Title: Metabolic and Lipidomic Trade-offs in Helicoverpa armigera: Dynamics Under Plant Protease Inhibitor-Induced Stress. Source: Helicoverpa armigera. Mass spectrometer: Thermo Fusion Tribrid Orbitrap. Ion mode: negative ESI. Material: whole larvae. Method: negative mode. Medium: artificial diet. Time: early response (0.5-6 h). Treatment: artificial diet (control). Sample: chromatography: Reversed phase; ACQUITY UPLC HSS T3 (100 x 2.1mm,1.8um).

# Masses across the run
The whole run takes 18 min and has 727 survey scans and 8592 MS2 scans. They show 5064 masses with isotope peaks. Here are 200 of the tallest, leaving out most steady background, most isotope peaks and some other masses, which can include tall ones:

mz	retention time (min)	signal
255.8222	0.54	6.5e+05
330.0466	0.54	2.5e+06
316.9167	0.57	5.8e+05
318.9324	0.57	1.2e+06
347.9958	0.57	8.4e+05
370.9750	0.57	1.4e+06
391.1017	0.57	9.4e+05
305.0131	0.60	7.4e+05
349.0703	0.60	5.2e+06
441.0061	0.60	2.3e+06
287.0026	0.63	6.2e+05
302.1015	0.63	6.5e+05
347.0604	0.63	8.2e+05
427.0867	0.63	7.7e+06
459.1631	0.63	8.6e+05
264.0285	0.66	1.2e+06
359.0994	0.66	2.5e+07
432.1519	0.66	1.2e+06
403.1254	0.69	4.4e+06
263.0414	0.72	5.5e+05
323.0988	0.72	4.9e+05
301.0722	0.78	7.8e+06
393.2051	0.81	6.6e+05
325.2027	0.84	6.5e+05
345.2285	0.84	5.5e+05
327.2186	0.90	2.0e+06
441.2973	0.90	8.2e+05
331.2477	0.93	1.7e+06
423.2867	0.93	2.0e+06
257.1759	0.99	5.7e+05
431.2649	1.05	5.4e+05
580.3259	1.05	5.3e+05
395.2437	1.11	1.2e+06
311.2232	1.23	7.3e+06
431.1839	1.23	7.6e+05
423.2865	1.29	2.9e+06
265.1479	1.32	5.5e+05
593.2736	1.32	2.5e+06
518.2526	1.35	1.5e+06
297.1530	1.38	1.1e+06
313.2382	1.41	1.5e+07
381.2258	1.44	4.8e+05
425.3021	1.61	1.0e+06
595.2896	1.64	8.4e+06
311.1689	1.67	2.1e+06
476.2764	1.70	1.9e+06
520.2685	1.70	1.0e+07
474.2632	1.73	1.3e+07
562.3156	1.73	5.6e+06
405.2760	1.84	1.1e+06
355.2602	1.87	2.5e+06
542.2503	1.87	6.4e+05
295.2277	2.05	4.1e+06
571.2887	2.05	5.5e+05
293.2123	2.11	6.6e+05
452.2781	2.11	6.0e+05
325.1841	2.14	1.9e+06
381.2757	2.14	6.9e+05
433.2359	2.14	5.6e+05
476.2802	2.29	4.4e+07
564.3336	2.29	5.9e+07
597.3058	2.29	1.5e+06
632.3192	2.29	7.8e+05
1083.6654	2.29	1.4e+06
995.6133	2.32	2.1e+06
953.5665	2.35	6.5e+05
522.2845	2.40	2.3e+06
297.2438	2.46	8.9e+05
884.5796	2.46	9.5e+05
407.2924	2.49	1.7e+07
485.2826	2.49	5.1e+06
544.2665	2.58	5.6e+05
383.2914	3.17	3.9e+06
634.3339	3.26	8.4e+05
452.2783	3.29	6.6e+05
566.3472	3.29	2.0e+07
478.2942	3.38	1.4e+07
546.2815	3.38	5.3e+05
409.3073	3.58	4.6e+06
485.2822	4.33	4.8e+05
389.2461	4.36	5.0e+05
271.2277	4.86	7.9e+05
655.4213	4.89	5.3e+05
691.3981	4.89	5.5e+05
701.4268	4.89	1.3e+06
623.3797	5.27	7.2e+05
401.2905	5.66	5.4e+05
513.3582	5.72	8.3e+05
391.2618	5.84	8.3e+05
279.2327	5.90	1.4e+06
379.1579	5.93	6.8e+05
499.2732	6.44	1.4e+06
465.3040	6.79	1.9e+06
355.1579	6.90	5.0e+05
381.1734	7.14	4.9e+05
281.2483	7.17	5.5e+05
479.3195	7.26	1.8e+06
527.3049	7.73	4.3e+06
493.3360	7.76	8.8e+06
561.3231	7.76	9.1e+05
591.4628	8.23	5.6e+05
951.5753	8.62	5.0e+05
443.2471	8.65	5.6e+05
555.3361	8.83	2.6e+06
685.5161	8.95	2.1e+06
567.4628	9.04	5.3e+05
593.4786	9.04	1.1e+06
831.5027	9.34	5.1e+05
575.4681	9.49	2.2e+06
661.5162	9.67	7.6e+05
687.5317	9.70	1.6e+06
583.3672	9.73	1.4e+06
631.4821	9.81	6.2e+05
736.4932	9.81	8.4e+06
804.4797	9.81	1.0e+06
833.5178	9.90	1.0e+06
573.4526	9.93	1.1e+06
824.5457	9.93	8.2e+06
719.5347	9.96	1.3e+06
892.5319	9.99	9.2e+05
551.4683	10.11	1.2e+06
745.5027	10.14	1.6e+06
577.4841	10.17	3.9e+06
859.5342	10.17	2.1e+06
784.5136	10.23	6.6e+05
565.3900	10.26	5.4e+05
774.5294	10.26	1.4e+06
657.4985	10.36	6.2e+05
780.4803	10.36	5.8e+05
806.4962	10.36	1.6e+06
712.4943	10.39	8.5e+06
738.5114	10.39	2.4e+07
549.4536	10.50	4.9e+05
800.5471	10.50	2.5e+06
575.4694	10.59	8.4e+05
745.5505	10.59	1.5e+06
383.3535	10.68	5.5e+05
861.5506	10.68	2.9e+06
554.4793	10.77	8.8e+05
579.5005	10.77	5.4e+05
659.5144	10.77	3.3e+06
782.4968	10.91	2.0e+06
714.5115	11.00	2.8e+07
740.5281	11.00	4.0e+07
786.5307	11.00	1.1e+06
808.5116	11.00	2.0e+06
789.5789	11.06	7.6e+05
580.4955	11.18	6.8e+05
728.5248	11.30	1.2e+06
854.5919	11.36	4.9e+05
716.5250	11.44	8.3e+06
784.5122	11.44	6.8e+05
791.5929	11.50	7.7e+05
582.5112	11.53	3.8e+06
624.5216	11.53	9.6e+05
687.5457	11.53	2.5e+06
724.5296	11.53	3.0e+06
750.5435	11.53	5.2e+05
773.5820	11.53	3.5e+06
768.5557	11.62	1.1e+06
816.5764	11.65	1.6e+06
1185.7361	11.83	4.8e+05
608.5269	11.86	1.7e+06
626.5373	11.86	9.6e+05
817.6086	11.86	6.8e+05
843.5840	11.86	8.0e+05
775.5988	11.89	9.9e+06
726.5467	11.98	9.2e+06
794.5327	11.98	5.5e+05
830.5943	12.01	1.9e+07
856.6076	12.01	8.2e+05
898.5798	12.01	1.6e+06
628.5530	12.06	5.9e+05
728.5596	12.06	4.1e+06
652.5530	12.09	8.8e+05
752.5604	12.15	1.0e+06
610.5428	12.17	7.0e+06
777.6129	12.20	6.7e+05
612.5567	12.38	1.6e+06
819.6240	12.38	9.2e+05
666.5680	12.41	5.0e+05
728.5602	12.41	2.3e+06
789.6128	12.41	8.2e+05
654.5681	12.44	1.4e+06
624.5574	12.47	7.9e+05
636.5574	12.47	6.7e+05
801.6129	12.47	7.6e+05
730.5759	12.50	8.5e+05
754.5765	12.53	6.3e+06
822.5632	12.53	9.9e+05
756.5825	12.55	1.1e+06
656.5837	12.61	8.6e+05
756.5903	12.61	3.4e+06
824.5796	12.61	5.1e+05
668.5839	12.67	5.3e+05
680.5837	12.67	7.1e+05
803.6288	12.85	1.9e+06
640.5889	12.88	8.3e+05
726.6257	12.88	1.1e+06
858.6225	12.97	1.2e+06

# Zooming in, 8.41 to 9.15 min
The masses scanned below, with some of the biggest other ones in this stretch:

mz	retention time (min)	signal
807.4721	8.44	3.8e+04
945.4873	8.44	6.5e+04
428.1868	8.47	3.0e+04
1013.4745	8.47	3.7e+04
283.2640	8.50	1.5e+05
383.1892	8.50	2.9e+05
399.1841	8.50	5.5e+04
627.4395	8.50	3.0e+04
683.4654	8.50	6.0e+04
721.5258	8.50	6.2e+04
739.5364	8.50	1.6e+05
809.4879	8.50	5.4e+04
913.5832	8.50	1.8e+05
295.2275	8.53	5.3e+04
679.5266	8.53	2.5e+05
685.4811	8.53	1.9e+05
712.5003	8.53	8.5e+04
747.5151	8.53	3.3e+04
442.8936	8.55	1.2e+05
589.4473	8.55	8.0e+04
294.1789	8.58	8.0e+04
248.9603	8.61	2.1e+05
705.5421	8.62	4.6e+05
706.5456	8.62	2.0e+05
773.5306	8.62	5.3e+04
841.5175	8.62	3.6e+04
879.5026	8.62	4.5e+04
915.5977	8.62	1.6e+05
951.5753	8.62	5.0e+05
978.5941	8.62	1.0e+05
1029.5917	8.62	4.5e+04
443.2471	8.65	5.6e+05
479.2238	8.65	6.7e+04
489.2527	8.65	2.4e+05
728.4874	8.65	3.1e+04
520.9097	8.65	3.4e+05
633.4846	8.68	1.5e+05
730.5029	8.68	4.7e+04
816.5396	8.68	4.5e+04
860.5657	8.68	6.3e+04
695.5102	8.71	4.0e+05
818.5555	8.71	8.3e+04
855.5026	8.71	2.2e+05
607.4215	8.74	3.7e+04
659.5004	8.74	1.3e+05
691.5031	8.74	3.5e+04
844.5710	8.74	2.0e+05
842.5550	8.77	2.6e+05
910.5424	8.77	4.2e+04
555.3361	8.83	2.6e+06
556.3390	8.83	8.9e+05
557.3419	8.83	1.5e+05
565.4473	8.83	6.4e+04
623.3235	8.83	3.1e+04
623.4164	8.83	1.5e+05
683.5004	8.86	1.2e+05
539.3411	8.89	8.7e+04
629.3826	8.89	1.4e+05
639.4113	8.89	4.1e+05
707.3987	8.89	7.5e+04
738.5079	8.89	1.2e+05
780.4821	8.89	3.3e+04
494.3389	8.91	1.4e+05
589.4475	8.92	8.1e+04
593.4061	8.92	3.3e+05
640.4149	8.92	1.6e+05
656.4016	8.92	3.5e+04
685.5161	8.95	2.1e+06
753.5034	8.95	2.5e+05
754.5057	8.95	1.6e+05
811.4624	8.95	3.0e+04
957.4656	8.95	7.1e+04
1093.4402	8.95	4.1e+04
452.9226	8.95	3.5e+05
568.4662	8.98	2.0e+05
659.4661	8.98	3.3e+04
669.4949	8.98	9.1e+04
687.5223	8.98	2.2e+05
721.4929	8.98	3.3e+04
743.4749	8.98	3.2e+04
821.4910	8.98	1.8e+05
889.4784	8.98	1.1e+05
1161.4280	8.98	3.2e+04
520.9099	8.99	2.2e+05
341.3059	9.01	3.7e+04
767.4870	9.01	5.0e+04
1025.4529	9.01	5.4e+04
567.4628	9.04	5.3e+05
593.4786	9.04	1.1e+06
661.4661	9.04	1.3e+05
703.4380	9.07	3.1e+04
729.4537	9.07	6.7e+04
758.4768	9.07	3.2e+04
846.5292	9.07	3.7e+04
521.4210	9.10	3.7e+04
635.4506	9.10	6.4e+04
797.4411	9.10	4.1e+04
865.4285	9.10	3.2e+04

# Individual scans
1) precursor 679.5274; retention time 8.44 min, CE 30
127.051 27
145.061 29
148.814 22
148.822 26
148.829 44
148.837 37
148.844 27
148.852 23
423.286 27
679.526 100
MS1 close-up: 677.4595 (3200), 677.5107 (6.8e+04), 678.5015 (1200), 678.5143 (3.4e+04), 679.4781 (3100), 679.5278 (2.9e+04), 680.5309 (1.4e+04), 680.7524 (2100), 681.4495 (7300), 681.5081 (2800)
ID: The ion is C39H71N2O7-. This scan alone may not settle the call. Much of the strong signal is not assigned to this ion.

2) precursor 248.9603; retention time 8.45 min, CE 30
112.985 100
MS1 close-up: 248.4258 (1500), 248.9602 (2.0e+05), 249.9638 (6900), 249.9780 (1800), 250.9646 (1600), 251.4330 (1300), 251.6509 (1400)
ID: Reads as inorganic or metal-containing ion. (p = 0.65)

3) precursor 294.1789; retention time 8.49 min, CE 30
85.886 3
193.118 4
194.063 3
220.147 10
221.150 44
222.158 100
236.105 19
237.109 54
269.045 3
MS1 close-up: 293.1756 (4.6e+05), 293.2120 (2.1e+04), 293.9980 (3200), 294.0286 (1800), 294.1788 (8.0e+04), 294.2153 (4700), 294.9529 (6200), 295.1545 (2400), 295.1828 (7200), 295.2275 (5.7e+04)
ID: The ion is C17H25O4-. The selected precursor is its M+1 isotope peak.

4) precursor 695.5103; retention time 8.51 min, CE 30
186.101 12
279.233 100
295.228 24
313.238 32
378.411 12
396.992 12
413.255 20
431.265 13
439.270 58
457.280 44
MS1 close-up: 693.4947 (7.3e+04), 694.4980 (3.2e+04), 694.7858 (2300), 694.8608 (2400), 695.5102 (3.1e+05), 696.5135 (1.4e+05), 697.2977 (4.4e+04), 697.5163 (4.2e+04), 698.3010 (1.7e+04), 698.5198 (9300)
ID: Best ion formula, uncertain: C40H71O9-. This ion alone may not settle the call. (p = 0.70).
Peak assignments:
457.280 = C24H41O8-
439.270 = C24H39O7-
431.265 = C22H39O8-
413.255 = C22H37O7-
313.238 = C18H33O4-
295.228 = C18H31O3-
279.233 = C18H31O2-

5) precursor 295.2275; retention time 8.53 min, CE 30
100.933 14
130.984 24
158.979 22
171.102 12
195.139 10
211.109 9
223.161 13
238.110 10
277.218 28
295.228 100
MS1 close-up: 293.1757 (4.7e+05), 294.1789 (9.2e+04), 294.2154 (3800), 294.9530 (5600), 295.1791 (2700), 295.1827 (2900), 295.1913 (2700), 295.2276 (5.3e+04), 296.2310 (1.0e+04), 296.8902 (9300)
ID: The ion is C18H31O3-.

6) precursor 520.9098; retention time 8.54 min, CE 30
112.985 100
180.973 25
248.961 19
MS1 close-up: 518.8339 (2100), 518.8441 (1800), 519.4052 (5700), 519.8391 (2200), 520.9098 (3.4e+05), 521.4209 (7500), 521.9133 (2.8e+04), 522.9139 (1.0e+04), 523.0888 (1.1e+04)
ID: Reads as inorganic or metal-containing ion. (p = 0.80)

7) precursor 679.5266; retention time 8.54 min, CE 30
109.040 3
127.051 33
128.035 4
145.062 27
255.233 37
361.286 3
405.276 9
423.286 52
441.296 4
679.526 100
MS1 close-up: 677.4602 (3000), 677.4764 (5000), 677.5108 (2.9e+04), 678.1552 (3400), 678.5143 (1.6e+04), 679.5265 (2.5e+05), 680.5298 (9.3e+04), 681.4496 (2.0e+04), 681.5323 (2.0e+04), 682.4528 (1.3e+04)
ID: The ion is C39H71N2O7-. (p = 0.97). Class: Carboxylic acids and derivatives.
Peak assignments:
679.526 = C39H71N2O7- precursor
441.296 = C23H41N2O6-
423.286 = C23H39N2O5-
405.276 = C23H37N2O4-
361.286 = C22H37N2O2-
255.233 = C16H31O2-
145.062 = C5H9N2O3-
128.035 = C5H6NO3-
127.051 = C5H7N2O2-
109.040 = C5H5N2O-

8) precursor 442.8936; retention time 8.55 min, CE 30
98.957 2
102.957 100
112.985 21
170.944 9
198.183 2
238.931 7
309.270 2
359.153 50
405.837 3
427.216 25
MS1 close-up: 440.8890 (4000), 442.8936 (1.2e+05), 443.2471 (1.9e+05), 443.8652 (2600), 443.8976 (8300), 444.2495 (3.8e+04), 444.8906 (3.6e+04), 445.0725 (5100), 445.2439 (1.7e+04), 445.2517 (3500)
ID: Reads as inorganic or metal-containing ion. (p = 0.80) The spectrum may be mixed.

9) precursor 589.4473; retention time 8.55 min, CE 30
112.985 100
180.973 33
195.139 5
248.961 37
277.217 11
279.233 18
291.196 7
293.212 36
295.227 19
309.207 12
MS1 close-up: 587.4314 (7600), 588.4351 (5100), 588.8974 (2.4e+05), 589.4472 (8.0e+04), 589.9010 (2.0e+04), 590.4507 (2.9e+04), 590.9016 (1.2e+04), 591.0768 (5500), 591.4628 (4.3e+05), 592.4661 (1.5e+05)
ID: Ion C34H62NaO6-, likely [M+Na-2H]- of C34H64O6; structure open. This ion alone may not settle the call. (p = 0.82) The spectrum may be mixed.
Peak assignments:
309.207 = C18H29O4-
295.227 = C18H31O3-
293.212 = C18H29O3-
291.196 = C18H27O3-
279.233 = C18H31O2-
277.217 = C18H29O2-
195.139 = C12H19O2-
112.985 = C2H2NaO4-

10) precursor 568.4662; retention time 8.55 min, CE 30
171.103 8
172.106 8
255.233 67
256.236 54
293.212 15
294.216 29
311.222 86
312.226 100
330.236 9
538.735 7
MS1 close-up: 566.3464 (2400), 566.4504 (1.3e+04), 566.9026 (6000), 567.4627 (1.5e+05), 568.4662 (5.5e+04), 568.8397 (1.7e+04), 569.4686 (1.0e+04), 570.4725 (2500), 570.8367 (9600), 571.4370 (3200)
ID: The ion is C34H63O6-. The selected precursor is its M+1 isotope peak.

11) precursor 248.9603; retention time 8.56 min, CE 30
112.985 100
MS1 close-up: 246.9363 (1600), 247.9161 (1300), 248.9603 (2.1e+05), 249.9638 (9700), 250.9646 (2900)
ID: Reads as inorganic or metal-containing ion. (p = 0.65)

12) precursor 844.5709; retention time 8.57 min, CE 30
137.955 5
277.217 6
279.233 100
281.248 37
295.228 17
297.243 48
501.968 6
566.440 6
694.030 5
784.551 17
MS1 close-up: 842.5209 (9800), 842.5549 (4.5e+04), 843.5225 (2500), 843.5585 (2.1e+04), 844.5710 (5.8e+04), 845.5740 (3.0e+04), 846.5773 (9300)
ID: Probably PC 36:3;O, C44H82NO9P, as [M+HCOO]-. (p = 0.87).
Peak assignments:
784.551 = C43H79NO9P- (loss of C2H4O2)
566.440 = C33H60NO6-
297.243 = C18H33O3-
295.228 = C18H31O3-
281.248 = C18H33O2-
279.233 = C18H31O2-
277.217 = C18H29O2-

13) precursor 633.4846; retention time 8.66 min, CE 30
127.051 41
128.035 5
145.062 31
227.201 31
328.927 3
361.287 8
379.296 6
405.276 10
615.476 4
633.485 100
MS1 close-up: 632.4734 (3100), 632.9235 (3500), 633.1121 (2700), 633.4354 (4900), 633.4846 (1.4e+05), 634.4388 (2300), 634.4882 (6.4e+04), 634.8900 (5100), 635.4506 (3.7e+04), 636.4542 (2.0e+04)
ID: The ion is C37H65N2O6-. (p = 0.96).
Peak assignments:
633.485 = C37H65N2O6- precursor
615.476 = C37H63N2O5- (loss of H2O)
405.276 = C23H37N2O4-
379.296 = C22H39N2O3-
361.287 = C22H37N2O2-
227.201 = C14H27O2-
145.062 = C5H9N2O3-
128.035 = C5H6NO3-
127.051 = C5H7N2O2-

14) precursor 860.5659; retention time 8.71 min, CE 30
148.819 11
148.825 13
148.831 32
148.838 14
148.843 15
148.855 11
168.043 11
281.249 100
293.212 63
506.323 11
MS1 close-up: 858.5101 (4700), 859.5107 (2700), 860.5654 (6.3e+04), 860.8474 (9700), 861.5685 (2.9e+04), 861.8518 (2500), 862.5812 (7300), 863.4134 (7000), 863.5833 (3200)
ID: Best ion formula, uncertain: C45H83NO12P-. This ion alone may not settle the call. (p = 0.54).
Peak assignments:
506.323 = C25H49NO7P-
293.212 = C18H29O3-
281.249 = C18H33O2-
168.043 = C4H11NO4P-

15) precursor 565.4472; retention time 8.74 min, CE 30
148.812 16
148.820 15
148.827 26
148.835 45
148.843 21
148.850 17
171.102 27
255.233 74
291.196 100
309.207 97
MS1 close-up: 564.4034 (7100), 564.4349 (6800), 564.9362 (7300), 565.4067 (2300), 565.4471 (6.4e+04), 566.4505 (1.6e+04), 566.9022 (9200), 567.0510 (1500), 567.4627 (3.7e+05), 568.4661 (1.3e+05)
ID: The ion is C34H61O6-. (p = 0.96).
Peak assignments:
309.207 = C18H29O4-
291.196 = C18H27O3-
255.233 = C16H31O2-
171.102 = C9H15O3-

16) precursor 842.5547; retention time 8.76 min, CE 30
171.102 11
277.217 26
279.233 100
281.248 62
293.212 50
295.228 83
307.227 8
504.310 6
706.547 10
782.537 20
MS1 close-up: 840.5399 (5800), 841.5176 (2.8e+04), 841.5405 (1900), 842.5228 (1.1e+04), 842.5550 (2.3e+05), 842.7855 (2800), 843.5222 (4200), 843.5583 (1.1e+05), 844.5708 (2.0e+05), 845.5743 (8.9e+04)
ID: Lipid PC 36:4;O (C44H80NO9P, [M+HCOO]-); chains and positions are not fixed. (p = 0.96).
Peak assignments:
782.537 = C43H77NO9P- (loss of C2H4O2)
504.310 = C25H47NO7P-
307.227 = C19H31O3-
295.228 = C18H31O3-
293.212 = C18H29O3-
281.248 = C18H33O2-
279.233 = C18H31O2-
277.217 = C18H29O2-
171.102 = C9H15O3-

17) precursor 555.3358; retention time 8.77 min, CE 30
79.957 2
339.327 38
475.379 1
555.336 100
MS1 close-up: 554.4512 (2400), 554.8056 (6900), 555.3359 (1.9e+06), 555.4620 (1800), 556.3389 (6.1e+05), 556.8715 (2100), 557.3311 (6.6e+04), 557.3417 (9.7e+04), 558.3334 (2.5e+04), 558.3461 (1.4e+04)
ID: Ion C30H51O7S-, likely [M-H]- of C30H52O7S; structure open. (p = 0.95).
Peak assignments:
555.336 = C30H51O7S- precursor
339.327 = C22H43O2-

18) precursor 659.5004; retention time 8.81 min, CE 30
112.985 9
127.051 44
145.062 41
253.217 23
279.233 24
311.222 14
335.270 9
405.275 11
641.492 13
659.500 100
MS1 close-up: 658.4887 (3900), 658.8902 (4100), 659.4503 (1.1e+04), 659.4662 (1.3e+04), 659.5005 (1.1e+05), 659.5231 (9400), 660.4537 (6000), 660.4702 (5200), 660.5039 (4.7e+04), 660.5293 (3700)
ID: Ion C39H67N2O6-, likely [M-H]- of C39H68N2O6; structure open. (p = 0.85).
Peak assignments:
659.500 = C39H67N2O6- precursor
641.492 = C39H65N2O5- (loss of H2O)
405.275 = C23H37N2O4-
335.270 = C20H35N2O2-
311.222 = C18H31O4-
279.233 = C18H31O2-
253.217 = C16H29O2-
145.062 = C5H9N2O3-
127.051 = C5H7N2O2-
Candidates for C39H68N2O6 [M-H]-, with the chance of each:
15% CCCCCC=CCC=CCCCCCCCC(=O)OC(C=CCCCCCC)CCCCCCC(=O)NC(CCC(N)=O)C(=O)O (in silico)
6% CCCCCC=CCC=CC(CCCCCCC(=O)NC(CCC(N)=O)C(=O)O)OC(=O)CCCCCCCC=CCCCCCC (in silico)
79% none of these

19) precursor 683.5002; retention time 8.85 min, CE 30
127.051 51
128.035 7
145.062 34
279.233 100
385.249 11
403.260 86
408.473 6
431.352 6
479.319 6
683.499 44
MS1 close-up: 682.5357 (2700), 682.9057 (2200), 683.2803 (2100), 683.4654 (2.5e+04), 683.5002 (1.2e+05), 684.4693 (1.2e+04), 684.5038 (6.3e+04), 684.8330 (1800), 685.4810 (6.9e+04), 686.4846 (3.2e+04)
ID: The ion is C41H67N2O6-. (p = 0.98). Class: Carboxylic acids and derivatives.
Peak assignments:
683.499 = C41H67N2O6- precursor
431.352 = C28H47O3-
403.260 = C23H35N2O4-
385.249 = C23H33N2O3-
279.233 = C18H31O2-
145.062 = C5H9N2O3-
128.035 = C5H6NO3-
127.051 = C5H7N2O2-

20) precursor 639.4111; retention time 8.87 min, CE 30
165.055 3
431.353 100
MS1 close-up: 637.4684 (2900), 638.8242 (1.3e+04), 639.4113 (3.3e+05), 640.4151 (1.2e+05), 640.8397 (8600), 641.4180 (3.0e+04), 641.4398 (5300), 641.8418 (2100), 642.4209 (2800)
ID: The ion is C35H59O10-. (p = 0.99).
Peak assignments:
431.353 = C28H47O3-

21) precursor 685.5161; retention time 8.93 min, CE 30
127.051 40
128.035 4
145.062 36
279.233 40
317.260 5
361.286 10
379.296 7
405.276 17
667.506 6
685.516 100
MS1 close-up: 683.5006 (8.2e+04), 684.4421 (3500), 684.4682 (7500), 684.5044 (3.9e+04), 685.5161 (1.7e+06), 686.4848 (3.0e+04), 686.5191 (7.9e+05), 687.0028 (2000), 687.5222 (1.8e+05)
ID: The ion is C41H69N2O6-. (p = 0.95).
Peak assignments:
685.516 = C41H69N2O6- precursor
667.506 = C41H67N2O5- (loss of H2O)
405.276 = C23H37N2O4-
379.296 = C22H39N2O3-
361.286 = C22H37N2O2-
317.260 = C20H33N2O-
279.233 = C18H31O2-
145.062 = C5H9N2O3-
128.035 = C5H6NO3-
127.051 = C5H7N2O2-

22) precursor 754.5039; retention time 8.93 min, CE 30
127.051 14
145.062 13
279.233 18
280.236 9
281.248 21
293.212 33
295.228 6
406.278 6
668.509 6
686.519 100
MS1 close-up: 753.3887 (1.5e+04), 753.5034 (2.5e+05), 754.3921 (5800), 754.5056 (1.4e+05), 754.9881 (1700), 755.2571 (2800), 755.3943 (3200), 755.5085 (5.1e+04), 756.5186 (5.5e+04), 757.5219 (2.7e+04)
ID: The ion is C41H73NO9P-.

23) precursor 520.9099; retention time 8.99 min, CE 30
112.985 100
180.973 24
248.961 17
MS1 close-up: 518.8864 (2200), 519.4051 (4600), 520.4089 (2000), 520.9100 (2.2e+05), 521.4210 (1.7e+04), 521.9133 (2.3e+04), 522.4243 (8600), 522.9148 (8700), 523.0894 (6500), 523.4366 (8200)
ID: Reads as inorganic or metal-containing ion. (p = 0.80)

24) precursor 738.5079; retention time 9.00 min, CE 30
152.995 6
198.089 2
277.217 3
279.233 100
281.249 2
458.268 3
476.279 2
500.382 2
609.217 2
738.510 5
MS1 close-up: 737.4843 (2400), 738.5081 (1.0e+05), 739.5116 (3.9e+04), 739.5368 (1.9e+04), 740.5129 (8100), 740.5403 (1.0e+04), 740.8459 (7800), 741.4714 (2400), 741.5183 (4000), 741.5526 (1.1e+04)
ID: Ion C41H73NO8P-, likely [M-H]- of C41H74NO8P; structure open. (p = 0.98).
Peak assignments:
738.510 = C41H73NO8P- precursor
279.233 = C18H31O2-
152.995 = C3H6O5P-

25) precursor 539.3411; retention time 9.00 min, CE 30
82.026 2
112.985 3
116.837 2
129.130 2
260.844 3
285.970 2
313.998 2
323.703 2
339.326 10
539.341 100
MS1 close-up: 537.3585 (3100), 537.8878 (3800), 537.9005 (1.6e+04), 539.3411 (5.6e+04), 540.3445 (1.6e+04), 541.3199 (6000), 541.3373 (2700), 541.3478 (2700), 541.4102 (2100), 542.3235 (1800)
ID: Best ion formula, uncertain: C30H51O6S-.

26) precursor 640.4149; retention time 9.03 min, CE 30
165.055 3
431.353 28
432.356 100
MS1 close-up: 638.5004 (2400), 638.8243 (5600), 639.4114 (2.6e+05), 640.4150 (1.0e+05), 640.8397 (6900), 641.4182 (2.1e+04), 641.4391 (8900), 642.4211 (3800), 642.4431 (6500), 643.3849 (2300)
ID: The ion is C35H59O10-. The selected precursor is its M+1 isotope peak.

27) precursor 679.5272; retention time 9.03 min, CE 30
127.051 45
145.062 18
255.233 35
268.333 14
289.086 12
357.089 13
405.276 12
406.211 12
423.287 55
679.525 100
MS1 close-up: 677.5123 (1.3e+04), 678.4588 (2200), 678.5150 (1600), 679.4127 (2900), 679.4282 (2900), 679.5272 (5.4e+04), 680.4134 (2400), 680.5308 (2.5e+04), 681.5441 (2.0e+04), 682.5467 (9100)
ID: Ion C39H71N2O7-, likely [M-H]- of C39H72N2O7; structure open. This scan alone may not settle the call. (p = 0.86).
Peak assignments:
679.525 = C39H71N2O7- precursor
423.287 = C23H39N2O5-
405.276 = C23H37N2O4-
255.233 = C16H31O2-
145.062 = C5H9N2O3-
127.051 = C5H7N2O2-

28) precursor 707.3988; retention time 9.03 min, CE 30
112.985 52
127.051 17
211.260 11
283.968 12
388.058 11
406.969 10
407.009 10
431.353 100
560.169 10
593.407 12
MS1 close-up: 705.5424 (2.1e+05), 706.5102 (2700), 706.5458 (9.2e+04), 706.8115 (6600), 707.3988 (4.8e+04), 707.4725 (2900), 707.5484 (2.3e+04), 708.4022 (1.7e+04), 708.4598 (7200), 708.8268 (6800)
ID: Comes out with scan 20, and the two masses fit one molecule, C34H58O8, as [M+HCOO]- there and [M+HCOO+HCOONa]- here. From this scan alone: Best ion formula, uncertain: C36H58F3O10-. This ion alone may not settle the call. (p = 0.89).
Peak assignments:
112.985 = C2F3O2-

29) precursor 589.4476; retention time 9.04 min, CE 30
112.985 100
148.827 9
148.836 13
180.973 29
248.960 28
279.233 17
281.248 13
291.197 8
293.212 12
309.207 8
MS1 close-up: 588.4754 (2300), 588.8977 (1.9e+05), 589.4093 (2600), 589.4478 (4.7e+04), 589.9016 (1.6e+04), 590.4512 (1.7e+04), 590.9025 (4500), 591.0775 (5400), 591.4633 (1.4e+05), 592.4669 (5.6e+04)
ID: Ion C34H62NaO6-, likely [M+Na-2H]- of C34H64O6; structure open. This ion alone may not settle the call. (p = 0.75) The spectrum may be mixed.
Peak assignments:
309.207 = C18H29O4-
293.212 = C18H29O3-
291.197 = C18H27O3-
281.248 = C18H33O2-
279.233 = C18H31O2-
112.985 = C2H2NaO4-

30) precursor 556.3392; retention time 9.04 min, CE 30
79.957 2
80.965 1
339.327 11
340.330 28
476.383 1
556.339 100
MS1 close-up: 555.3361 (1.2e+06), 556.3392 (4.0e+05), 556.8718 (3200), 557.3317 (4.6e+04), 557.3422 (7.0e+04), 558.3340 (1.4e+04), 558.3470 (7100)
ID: The ion is C30H51O7S-. The selected precursor is its M+1 isotope peak.

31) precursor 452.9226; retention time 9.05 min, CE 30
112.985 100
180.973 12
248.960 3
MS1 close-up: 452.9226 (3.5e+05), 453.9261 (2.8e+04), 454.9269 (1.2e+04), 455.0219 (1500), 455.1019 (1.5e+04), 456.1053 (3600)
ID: Reads as salt cluster ion (C7H7O14Na6-). (p = 0.96)

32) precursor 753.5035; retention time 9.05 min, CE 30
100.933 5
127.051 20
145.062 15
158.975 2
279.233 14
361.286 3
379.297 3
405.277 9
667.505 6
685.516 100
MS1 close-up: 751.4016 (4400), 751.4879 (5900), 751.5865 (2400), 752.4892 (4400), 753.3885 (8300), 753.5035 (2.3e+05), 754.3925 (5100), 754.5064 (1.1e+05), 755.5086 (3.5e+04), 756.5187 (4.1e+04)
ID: Elutes with scan 21, and the two masses fit one molecule, C41H70N2O6, as [M-H]- there and [M-H+HCOONa]- here. That would make the ion C42H70N2NaO8-.
Peak assignments:
279.233 = C18H31O2-
145.062 = C5H9N2O3-
127.051 = C5H7N2O2-

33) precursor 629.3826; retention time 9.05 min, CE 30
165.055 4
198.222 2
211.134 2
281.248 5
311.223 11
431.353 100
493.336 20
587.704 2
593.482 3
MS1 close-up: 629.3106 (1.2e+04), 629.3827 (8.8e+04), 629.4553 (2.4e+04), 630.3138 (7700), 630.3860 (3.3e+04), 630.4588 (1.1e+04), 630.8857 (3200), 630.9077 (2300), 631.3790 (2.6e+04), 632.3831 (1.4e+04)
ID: Elutes with scan 20, and the two masses fit one molecule, C34H58O8, as [M+HCOO]- there and [M+Cl]- here. The ion is then C34H58ClO8-.
Peak assignments:
431.353 = C28H47O3-
311.223 = C18H31O4-
281.248 = C18H33O2-

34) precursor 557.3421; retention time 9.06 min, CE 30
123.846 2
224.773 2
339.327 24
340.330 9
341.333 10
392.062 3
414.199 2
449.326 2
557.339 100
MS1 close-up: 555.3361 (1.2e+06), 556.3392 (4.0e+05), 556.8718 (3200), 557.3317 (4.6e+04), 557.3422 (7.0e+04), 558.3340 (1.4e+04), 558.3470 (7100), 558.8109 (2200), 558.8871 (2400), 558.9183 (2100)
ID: Best ion formula, uncertain: C30H51O7S-. The selected precursor is its M+2 isotope peak. (p = 0.71)

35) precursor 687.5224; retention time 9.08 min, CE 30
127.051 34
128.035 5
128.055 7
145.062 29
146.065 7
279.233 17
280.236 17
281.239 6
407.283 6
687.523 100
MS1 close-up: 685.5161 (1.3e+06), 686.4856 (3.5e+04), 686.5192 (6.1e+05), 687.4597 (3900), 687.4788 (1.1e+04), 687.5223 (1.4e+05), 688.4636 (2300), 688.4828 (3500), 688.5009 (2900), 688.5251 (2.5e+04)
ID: Ion C41H69N2O6-, likely [M-H]- of C41H70N2O6; structure open. The selected precursor is its M+2 isotope peak. (p = 0.84)

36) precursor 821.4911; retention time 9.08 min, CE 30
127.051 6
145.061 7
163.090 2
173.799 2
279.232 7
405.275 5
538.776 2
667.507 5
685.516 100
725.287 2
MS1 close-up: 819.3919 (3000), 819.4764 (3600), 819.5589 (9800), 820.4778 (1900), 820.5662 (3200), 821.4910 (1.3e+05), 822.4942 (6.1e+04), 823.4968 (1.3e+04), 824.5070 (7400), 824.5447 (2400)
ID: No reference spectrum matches. No confident formula.

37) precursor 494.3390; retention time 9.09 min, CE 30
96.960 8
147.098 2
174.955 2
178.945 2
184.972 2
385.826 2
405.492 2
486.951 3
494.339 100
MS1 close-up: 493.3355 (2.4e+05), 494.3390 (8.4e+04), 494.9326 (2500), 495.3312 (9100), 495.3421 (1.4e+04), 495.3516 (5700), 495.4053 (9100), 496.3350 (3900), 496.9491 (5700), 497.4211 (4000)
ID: The ion is C29H49O4S-. The selected precursor is its M+1 isotope peak.

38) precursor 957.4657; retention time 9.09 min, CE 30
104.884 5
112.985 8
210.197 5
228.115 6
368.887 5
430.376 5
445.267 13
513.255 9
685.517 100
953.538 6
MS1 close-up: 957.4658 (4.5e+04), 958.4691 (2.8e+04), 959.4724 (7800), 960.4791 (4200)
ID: Best ion formula, uncertain: C45H80ClO15P2-. This ion alone may not settle the call. (p = 0.63)

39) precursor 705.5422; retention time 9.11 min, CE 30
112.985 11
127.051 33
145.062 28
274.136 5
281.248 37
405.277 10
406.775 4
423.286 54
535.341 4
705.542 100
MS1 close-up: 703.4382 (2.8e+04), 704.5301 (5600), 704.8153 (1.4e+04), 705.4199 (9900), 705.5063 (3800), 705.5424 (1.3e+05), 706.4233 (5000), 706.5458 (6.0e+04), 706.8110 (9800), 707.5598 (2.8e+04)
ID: Best ion formula, uncertain: C41H73N2O7-. (p = 0.84).
Peak assignments:
705.542 = C41H73N2O7- precursor
535.341 = C29H47N2O7-
423.286 = C23H39N2O5-
405.277 = C23H37N2O4-
281.248 = C18H33O2-
145.062 = C5H9N2O3-
127.051 = C5H7N2O2-

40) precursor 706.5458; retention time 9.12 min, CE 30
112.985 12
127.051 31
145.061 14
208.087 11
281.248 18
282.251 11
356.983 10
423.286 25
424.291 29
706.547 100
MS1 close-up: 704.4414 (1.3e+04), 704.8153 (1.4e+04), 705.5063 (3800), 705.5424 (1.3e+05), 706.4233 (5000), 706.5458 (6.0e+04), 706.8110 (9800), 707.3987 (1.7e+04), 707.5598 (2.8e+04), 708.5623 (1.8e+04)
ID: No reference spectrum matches. No confident formula.

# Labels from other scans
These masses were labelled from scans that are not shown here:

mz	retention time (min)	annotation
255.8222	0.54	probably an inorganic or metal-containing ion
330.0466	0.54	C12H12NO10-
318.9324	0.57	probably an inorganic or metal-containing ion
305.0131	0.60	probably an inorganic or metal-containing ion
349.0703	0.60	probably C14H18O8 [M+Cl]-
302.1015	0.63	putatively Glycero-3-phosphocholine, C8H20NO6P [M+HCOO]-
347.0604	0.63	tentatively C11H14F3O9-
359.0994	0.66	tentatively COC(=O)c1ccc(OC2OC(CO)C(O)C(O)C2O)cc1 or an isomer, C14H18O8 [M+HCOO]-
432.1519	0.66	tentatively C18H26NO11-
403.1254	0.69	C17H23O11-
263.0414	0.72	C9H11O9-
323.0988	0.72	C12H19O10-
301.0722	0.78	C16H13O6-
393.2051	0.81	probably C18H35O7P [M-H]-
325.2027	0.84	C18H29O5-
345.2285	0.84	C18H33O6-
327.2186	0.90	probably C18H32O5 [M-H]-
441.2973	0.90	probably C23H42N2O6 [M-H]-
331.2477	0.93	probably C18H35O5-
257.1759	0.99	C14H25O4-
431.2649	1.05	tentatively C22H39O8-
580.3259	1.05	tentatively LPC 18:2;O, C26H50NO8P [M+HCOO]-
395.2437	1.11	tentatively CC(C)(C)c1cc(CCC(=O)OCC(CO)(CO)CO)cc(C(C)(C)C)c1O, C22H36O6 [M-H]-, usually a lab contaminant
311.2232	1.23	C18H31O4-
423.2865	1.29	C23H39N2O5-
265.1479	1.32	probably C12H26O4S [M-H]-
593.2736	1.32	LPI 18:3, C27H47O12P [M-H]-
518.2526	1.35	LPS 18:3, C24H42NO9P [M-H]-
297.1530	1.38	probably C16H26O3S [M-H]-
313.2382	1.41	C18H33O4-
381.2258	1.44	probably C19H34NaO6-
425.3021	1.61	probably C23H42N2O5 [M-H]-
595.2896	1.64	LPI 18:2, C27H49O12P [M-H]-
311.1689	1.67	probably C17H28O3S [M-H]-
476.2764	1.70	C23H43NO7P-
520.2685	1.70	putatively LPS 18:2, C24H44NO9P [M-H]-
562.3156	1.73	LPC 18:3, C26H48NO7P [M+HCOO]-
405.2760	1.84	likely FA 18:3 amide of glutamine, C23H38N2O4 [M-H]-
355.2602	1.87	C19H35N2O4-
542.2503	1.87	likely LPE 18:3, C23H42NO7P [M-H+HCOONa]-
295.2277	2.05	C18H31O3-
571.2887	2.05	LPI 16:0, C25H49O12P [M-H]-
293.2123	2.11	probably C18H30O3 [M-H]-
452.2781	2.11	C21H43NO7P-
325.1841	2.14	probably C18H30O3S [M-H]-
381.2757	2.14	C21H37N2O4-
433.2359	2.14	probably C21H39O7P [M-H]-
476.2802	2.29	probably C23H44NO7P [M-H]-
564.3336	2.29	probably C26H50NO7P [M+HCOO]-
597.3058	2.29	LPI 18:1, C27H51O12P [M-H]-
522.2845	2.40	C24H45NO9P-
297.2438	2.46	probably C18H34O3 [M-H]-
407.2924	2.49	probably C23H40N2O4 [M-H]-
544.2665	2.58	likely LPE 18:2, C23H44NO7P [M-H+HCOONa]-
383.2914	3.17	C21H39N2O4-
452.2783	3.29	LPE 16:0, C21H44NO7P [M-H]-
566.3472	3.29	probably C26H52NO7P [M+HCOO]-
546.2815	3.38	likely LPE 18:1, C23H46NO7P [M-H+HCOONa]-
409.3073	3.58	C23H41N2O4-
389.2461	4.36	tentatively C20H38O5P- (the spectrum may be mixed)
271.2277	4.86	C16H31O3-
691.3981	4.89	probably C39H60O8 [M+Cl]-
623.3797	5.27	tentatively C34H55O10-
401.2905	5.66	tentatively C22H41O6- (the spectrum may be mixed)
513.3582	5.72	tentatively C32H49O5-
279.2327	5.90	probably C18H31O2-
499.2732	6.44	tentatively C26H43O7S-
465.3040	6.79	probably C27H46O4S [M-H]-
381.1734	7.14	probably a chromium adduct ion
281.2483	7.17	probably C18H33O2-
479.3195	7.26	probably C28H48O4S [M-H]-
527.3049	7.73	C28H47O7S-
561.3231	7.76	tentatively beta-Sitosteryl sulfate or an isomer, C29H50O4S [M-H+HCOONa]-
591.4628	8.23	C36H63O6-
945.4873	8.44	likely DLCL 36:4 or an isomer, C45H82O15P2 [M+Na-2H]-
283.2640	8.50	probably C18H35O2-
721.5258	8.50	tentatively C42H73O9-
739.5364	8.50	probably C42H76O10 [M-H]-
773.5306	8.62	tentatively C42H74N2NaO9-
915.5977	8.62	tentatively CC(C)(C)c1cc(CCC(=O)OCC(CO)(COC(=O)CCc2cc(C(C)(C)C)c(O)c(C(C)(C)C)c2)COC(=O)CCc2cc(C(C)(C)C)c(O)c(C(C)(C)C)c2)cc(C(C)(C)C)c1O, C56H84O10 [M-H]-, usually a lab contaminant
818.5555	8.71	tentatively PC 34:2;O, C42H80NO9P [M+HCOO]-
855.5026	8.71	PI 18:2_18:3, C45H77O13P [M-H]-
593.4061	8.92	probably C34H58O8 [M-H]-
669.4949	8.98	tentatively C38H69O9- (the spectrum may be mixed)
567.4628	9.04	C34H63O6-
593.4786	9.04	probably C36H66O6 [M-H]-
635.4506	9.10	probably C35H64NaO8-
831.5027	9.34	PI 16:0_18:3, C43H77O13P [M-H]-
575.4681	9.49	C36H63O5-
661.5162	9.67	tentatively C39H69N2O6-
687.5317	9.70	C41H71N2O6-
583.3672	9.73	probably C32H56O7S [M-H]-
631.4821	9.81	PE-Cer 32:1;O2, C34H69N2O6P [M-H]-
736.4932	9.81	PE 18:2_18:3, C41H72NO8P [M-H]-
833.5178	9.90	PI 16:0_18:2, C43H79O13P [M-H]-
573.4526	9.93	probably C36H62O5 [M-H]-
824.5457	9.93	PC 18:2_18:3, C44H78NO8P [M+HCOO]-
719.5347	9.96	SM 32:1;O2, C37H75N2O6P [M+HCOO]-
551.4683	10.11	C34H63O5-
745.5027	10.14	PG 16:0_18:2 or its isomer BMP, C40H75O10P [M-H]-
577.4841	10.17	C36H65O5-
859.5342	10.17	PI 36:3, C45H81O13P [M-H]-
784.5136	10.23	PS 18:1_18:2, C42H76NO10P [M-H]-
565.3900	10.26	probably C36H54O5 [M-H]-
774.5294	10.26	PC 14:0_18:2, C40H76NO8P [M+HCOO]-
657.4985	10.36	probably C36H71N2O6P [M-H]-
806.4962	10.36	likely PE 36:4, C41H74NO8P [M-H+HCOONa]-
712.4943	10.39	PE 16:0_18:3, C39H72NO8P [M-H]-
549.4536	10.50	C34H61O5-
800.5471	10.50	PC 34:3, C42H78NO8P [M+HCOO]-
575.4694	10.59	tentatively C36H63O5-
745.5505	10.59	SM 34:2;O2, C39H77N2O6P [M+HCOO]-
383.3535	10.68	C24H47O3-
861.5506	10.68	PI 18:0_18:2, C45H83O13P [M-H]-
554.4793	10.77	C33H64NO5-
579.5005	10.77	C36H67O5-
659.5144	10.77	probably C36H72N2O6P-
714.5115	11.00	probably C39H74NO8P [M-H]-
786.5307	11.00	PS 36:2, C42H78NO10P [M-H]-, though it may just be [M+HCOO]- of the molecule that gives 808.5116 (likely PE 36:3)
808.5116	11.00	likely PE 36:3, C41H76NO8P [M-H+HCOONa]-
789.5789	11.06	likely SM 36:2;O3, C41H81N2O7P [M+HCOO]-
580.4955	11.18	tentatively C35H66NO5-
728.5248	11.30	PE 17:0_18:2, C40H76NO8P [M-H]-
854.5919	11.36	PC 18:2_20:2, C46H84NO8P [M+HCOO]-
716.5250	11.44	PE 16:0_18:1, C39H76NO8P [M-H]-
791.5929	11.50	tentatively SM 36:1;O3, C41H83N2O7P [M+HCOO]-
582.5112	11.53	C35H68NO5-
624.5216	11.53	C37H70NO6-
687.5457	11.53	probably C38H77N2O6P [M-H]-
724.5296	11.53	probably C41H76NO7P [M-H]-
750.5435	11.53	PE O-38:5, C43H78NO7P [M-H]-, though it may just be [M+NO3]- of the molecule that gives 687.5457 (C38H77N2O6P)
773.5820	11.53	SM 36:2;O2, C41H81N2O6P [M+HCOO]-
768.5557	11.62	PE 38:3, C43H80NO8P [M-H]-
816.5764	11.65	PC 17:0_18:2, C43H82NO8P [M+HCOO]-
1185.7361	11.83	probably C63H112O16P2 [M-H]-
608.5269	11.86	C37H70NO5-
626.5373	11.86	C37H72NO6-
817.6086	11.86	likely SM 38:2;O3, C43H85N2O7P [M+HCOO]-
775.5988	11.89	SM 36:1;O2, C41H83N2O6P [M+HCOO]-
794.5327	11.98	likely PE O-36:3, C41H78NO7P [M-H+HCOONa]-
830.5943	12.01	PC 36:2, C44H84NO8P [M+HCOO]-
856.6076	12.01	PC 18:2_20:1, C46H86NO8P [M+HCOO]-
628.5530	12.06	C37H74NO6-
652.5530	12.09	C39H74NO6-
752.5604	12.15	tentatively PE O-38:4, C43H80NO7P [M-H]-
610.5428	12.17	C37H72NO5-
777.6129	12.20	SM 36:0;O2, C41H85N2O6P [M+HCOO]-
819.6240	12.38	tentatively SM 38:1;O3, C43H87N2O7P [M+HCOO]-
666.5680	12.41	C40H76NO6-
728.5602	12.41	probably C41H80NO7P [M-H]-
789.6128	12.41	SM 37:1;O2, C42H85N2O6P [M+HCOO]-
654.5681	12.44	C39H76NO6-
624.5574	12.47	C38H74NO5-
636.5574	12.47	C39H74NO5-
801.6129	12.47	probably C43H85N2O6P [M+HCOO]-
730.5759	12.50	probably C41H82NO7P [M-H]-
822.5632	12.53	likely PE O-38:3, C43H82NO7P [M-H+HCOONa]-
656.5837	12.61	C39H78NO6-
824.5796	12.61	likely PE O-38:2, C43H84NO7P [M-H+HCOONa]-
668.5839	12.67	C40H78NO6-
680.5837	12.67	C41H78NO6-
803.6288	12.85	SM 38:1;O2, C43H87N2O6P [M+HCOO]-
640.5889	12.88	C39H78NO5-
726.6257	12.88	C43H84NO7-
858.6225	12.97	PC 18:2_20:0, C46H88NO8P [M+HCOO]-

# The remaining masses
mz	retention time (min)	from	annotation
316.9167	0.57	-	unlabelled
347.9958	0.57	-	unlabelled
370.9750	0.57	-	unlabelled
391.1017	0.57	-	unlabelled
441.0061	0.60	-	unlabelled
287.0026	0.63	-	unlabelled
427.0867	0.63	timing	probably [M+HCOO+HCOONa]- of the molecule that gives 359.0994 (tentatively COC(=O)c1ccc(OC2OC(CO)C(O)C(O)C2O)cc1 or an isomer)
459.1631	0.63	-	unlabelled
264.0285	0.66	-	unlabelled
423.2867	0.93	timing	probably [M-H-H2O]- of the molecule that gives 441.2973 (C23H42N2O6)
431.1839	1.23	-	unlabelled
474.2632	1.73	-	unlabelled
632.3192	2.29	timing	probably [M+HCOO+HCOONa]- of the molecule that gives 564.3336 (C26H50NO7P)
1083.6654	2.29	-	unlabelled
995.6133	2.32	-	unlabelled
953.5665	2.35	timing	probably [2M-H]- of the molecule that gives 476.2802 (C23H44NO7P)
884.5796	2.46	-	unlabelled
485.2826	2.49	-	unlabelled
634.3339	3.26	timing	probably [M+HCOO+HCOONa]- of the molecule that gives 566.3472 (C26H52NO7P)
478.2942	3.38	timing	probably [M-H]- of the molecule that gives 546.2815 (likely LPE 18:1)
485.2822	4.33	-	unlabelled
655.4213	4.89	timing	probably [M-H]- of the molecule that gives 691.3981 (C39H60O8)
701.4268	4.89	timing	probably [M+HCOO]- of the molecule that gives 691.3981 (C39H60O8)
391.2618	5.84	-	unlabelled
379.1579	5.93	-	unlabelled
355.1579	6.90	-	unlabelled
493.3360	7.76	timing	probably [M-H]- of the molecule that gives 561.3231 (tentatively beta-Sitosteryl sulfate or an isomer)
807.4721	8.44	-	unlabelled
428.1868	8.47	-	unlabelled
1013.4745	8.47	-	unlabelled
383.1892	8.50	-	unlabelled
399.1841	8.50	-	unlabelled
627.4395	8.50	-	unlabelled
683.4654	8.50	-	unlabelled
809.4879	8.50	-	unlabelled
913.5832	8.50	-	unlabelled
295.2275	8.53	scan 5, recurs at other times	probably C18H31O3- (perhaps background, or a peak's tail)
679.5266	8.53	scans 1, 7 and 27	probably C39H72N2O7 [M-H]-
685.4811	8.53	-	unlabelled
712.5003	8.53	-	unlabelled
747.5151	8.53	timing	probably [M-H+HCOONa]- of the molecule that gives 679.5266 (C39H72N2O7)
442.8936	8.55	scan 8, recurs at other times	probably an inorganic or metal-containing ion (perhaps background, or a peak's tail)
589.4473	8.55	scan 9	probably C34H64O6 [M+Na-2H]- (the spectrum may be mixed)
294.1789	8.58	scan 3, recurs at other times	perhaps an isotope peak of C17H25O4- (perhaps background, or a peak's tail)
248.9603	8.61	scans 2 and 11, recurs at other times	probably an inorganic or metal-containing ion (perhaps background, or a peak's tail)
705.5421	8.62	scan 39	tentatively C41H73N2O7-
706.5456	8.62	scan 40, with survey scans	probably an isotope peak of 705.5421
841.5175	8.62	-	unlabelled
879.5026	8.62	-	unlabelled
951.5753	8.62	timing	probably [M+Cl]- of the molecule that gives 915.5977 (C56H84O10), usually a lab contaminant
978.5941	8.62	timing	probably [M+NO3]- of the molecule that gives 915.5977 (C56H84O10), usually a lab contaminant
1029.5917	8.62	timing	probably [M+CF3COO]- of the molecule that gives 915.5977 (C56H84O10), usually a lab contaminant
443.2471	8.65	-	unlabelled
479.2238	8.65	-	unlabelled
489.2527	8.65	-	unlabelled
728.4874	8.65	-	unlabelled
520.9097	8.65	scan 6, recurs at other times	probably an inorganic or metal-containing ion (perhaps background, or a peak's tail)
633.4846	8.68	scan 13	C37H65N2O6-
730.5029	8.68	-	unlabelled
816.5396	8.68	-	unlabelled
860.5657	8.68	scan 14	tentatively C45H83NO12P-
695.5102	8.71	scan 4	tentatively C40H71O9-
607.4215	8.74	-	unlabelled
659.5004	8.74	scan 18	probably C39H68N2O6 [M-H]-
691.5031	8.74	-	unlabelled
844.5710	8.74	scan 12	likely PC 36:3;O, C44H82NO9P [M+HCOO]-
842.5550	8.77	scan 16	PC 36:4;O, C44H80NO9P [M+HCOO]-
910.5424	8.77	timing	probably [M+HCOO+HCOONa]- of the molecule that gives 842.5550 (PC 36:4;O)
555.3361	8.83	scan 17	probably C30H52O7S [M-H]-
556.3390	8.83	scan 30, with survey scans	probably an isotope peak of 555.3361
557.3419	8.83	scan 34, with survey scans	probably an isotope peak of 555.3361
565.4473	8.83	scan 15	C34H61O6-
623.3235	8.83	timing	probably [M-H+HCOONa]- of the molecule that gives 555.3361 (C30H52O7S)
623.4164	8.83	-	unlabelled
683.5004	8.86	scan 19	C41H67N2O6-
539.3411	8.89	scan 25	tentatively C30H51O6S-
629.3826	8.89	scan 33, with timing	probably [M+Cl]- of the molecule that gives 593.4061 (C34H58O8)
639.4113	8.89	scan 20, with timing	probably [M+HCOO]- of the molecule that gives 593.4061 (C34H58O8)
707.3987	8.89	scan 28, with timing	probably [M+CF3COO]- of the molecule that gives 593.4061 (C34H58O8)
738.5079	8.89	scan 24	probably C41H74NO8P [M-H]-
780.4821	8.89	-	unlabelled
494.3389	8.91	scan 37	perhaps an isotope peak of C29H49O4S-
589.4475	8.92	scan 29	probably C34H64O6 [M+Na-2H]- (the spectrum may be mixed)
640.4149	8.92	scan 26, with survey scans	probably an isotope peak of 639.4113
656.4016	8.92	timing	probably [M+NO3]- of the molecule that gives 593.4061 (C34H58O8)
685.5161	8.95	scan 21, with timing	probably [M-H]- of the molecule that gives 753.5034 (C41H70N2O6)
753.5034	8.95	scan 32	probably C41H70N2O6 [M-H+HCOONa]-
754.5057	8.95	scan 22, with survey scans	probably an isotope peak of 753.5034, and not the ion that its scan alone suggests
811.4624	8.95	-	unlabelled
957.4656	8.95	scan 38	tentatively C45H80ClO15P2-
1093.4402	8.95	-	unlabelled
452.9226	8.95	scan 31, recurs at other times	probably a salt cluster ion (perhaps background, or a peak's tail)
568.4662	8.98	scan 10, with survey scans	probably an isotope peak of 567.4628
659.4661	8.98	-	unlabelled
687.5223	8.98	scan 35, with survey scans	probably an isotope peak of 685.5161
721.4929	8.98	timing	probably [M+Cl]- of the molecule that gives 753.5034 (C41H70N2O6)
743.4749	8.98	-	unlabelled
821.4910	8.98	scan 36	unlabelled
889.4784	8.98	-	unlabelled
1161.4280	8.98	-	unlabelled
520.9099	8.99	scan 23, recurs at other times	probably an inorganic or metal-containing ion (perhaps background, or a peak's tail)
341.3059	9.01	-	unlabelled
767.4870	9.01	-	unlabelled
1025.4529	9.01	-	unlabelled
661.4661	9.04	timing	probably [M-H+HCOONa]- of the molecule that gives 593.4786 (C36H66O6)
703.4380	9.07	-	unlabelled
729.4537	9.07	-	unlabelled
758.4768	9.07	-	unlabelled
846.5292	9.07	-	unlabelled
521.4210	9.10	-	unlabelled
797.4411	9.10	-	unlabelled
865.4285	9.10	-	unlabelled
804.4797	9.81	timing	probably [M-H+HCOONa]- of the molecule that gives 736.4932 (PE 18:2_18:3)
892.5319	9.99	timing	probably [M+HCOO+HCOONa]- of the molecule that gives 824.5457 (PC 18:2_18:3)
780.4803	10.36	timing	probably [M-H+HCOONa]- of the molecule that gives 712.4943 (PE 16:0_18:3)
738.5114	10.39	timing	probably [M-H]- of the molecule that gives 806.4962 (likely PE 36:4)
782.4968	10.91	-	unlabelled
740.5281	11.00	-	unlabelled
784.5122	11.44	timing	probably [M-H+HCOONa]- of the molecule that gives 716.5250 (PE 16:0_18:1)
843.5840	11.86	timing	probably [M+HCOO+HCOONa]- of the molecule that gives 775.5988 (SM 36:1;O2)
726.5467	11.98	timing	probably [M-H]- of the molecule that gives 794.5327 (likely PE O-36:3)
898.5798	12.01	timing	probably [M+HCOO+HCOONa]- of the molecule that gives 830.5943 (PC 36:2)
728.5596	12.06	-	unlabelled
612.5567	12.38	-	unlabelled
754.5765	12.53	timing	probably [M-H]- of the molecule that gives 822.5632 (likely PE O-38:3)
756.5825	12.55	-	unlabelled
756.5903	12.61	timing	probably [M-H]- of the molecule that gives 824.5796 (likely PE O-38:2)

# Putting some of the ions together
- At 0.66 min, 2 masses probably come from one molecule, tentatively COC(=O)c1ccc(OC2OC(CO)C(O)C(O)C2O)cc1 or an isomer (C14H18O8): 359.0994 [M+HCOO]- and 427.0867 [M+HCOO+HCOONa]-.
- At 0.90 min, 2 masses probably come from one molecule, C23H42N2O6: 441.2973 [M-H]- and 423.2867 [M-H-H2O]-.
- At 2.29 min, 2 masses probably come from one molecule, C26H50NO7P: 564.3336 [M+HCOO]- and 632.3192 [M+HCOO+HCOONa]-.
- At 2.29 min, 2 masses probably come from one molecule, C23H44NO7P: 476.2802 [M-H]- and 953.5665 [2M-H]-.
- At 3.29 min, 2 masses probably come from one molecule, C26H52NO7P: 566.3472 [M+HCOO]- and 634.3339 [M+HCOO+HCOONa]-.
- At 3.38 min, 2 masses probably come from one molecule, likely LPE 18:1 (C23H46NO7P): 546.2815 [M-H+HCOONa]- and 478.2942 [M-H]-.
- At 4.89 min, 3 masses probably come from one molecule, C39H60O8: 691.3981 [M+Cl]-, 655.4213 [M-H]- and 701.4268 [M+HCOO]-.
- At 7.76 min, 2 masses probably come from one molecule, tentatively beta-Sitosteryl sulfate or an isomer (C29H50O4S): 561.3231 [M-H+HCOONa]- and 493.3360 [M-H]-.
- At 8.53 min, 2 masses probably come from one molecule, C39H72N2O7: 679.5266 [M-H]- and 747.5151 [M-H+HCOONa]-.
- At 8.62 min, 4 masses probably come from one molecule, tentatively CC(C)(C)c1cc(CCC(=O)OCC(CO)(COC(=O)CCc2cc(C(C)(C)C)c(O)c(C(C)(C)C)c2)COC(=O)CCc2cc(C(C)(C)C)c(O)c(C(C)(C)C)c2)cc(C(C)(C)C)c1O (C56H84O10), usually a lab contaminant: 915.5977 [M-H]-, 951.5753 [M+Cl]-, 978.5941 [M+NO3]- and 1029.5917 [M+CF3COO]-.
- At 8.77 min, 2 masses probably come from one molecule, PC 36:4;O (C44H80NO9P): 842.5550 [M+HCOO]- and 910.5424 [M+HCOO+HCOONa]-.
- At 8.83 min, 2 masses probably come from one molecule, C30H52O7S: 555.3361 [M-H]- and 623.3235 [M-H+HCOONa]-.
- At 8.92 min, 5 masses probably come from one molecule, C34H58O8: 593.4061 [M-H]-, 639.4113 [M+HCOO]-, 629.3826 [M+Cl]-, 656.4016 [M+NO3]- and 707.3987 [M+CF3COO]-.
- At 8.95 min, 3 masses probably come from one molecule, C41H70N2O6: 753.5034 [M-H+HCOONa]-, 685.5161 [M-H]- and 721.4929 [M+Cl]-.
- At 9.04 min, 2 masses probably come from one molecule, C36H66O6: 593.4786 [M-H]- and 661.4661 [M-H+HCOONa]-.
- At 9.81 min, 2 masses probably come from one molecule, PE 18:2_18:3 (C41H72NO8P): 736.4932 [M-H]- and 804.4797 [M-H+HCOONa]-.
- At 9.93 min, 2 masses probably come from one molecule, PC 18:2_18:3 (C44H78NO8P): 824.5457 [M+HCOO]- and 892.5319 [M+HCOO+HCOONa]-.
- At 10.36 min, 2 masses probably come from one molecule, likely PE 36:4 (C41H74NO8P): 806.4962 [M-H+HCOONa]- and 738.5114 [M-H]-.
- At 10.39 min, 2 masses probably come from one molecule, PE 16:0_18:3 (C39H72NO8P): 712.4943 [M-H]- and 780.4803 [M-H+HCOONa]-.
- At 11.44 min, 2 masses probably come from one molecule, PE 16:0_18:1 (C39H76NO8P): 716.5250 [M-H]- and 784.5122 [M-H+HCOONa]-.
- At 11.89 min, 2 masses probably come from one molecule, SM 36:1;O2 (C41H83N2O6P): 775.5988 [M+HCOO]- and 843.5840 [M+HCOO+HCOONa]-.
- At 11.98 min, 2 masses probably come from one molecule, likely PE O-36:3 (C41H78NO7P): 794.5327 [M-H+HCOONa]- and 726.5467 [M-H]-.
- At 12.01 min, 2 masses probably come from one molecule, PC 36:2 (C44H84NO8P): 830.5943 [M+HCOO]- and 898.5798 [M+HCOO+HCOONa]-.
- At 12.53 min, 2 masses probably come from one molecule, likely PE O-38:3 (C43H82NO7P): 822.5632 [M-H+HCOONa]- and 754.5765 [M-H]-.
- At 12.61 min, 2 masses probably come from one molecule, likely PE O-38:2 (C43H84NO7P): 824.5796 [M-H+HCOONa]- and 756.5903 [M-H]-.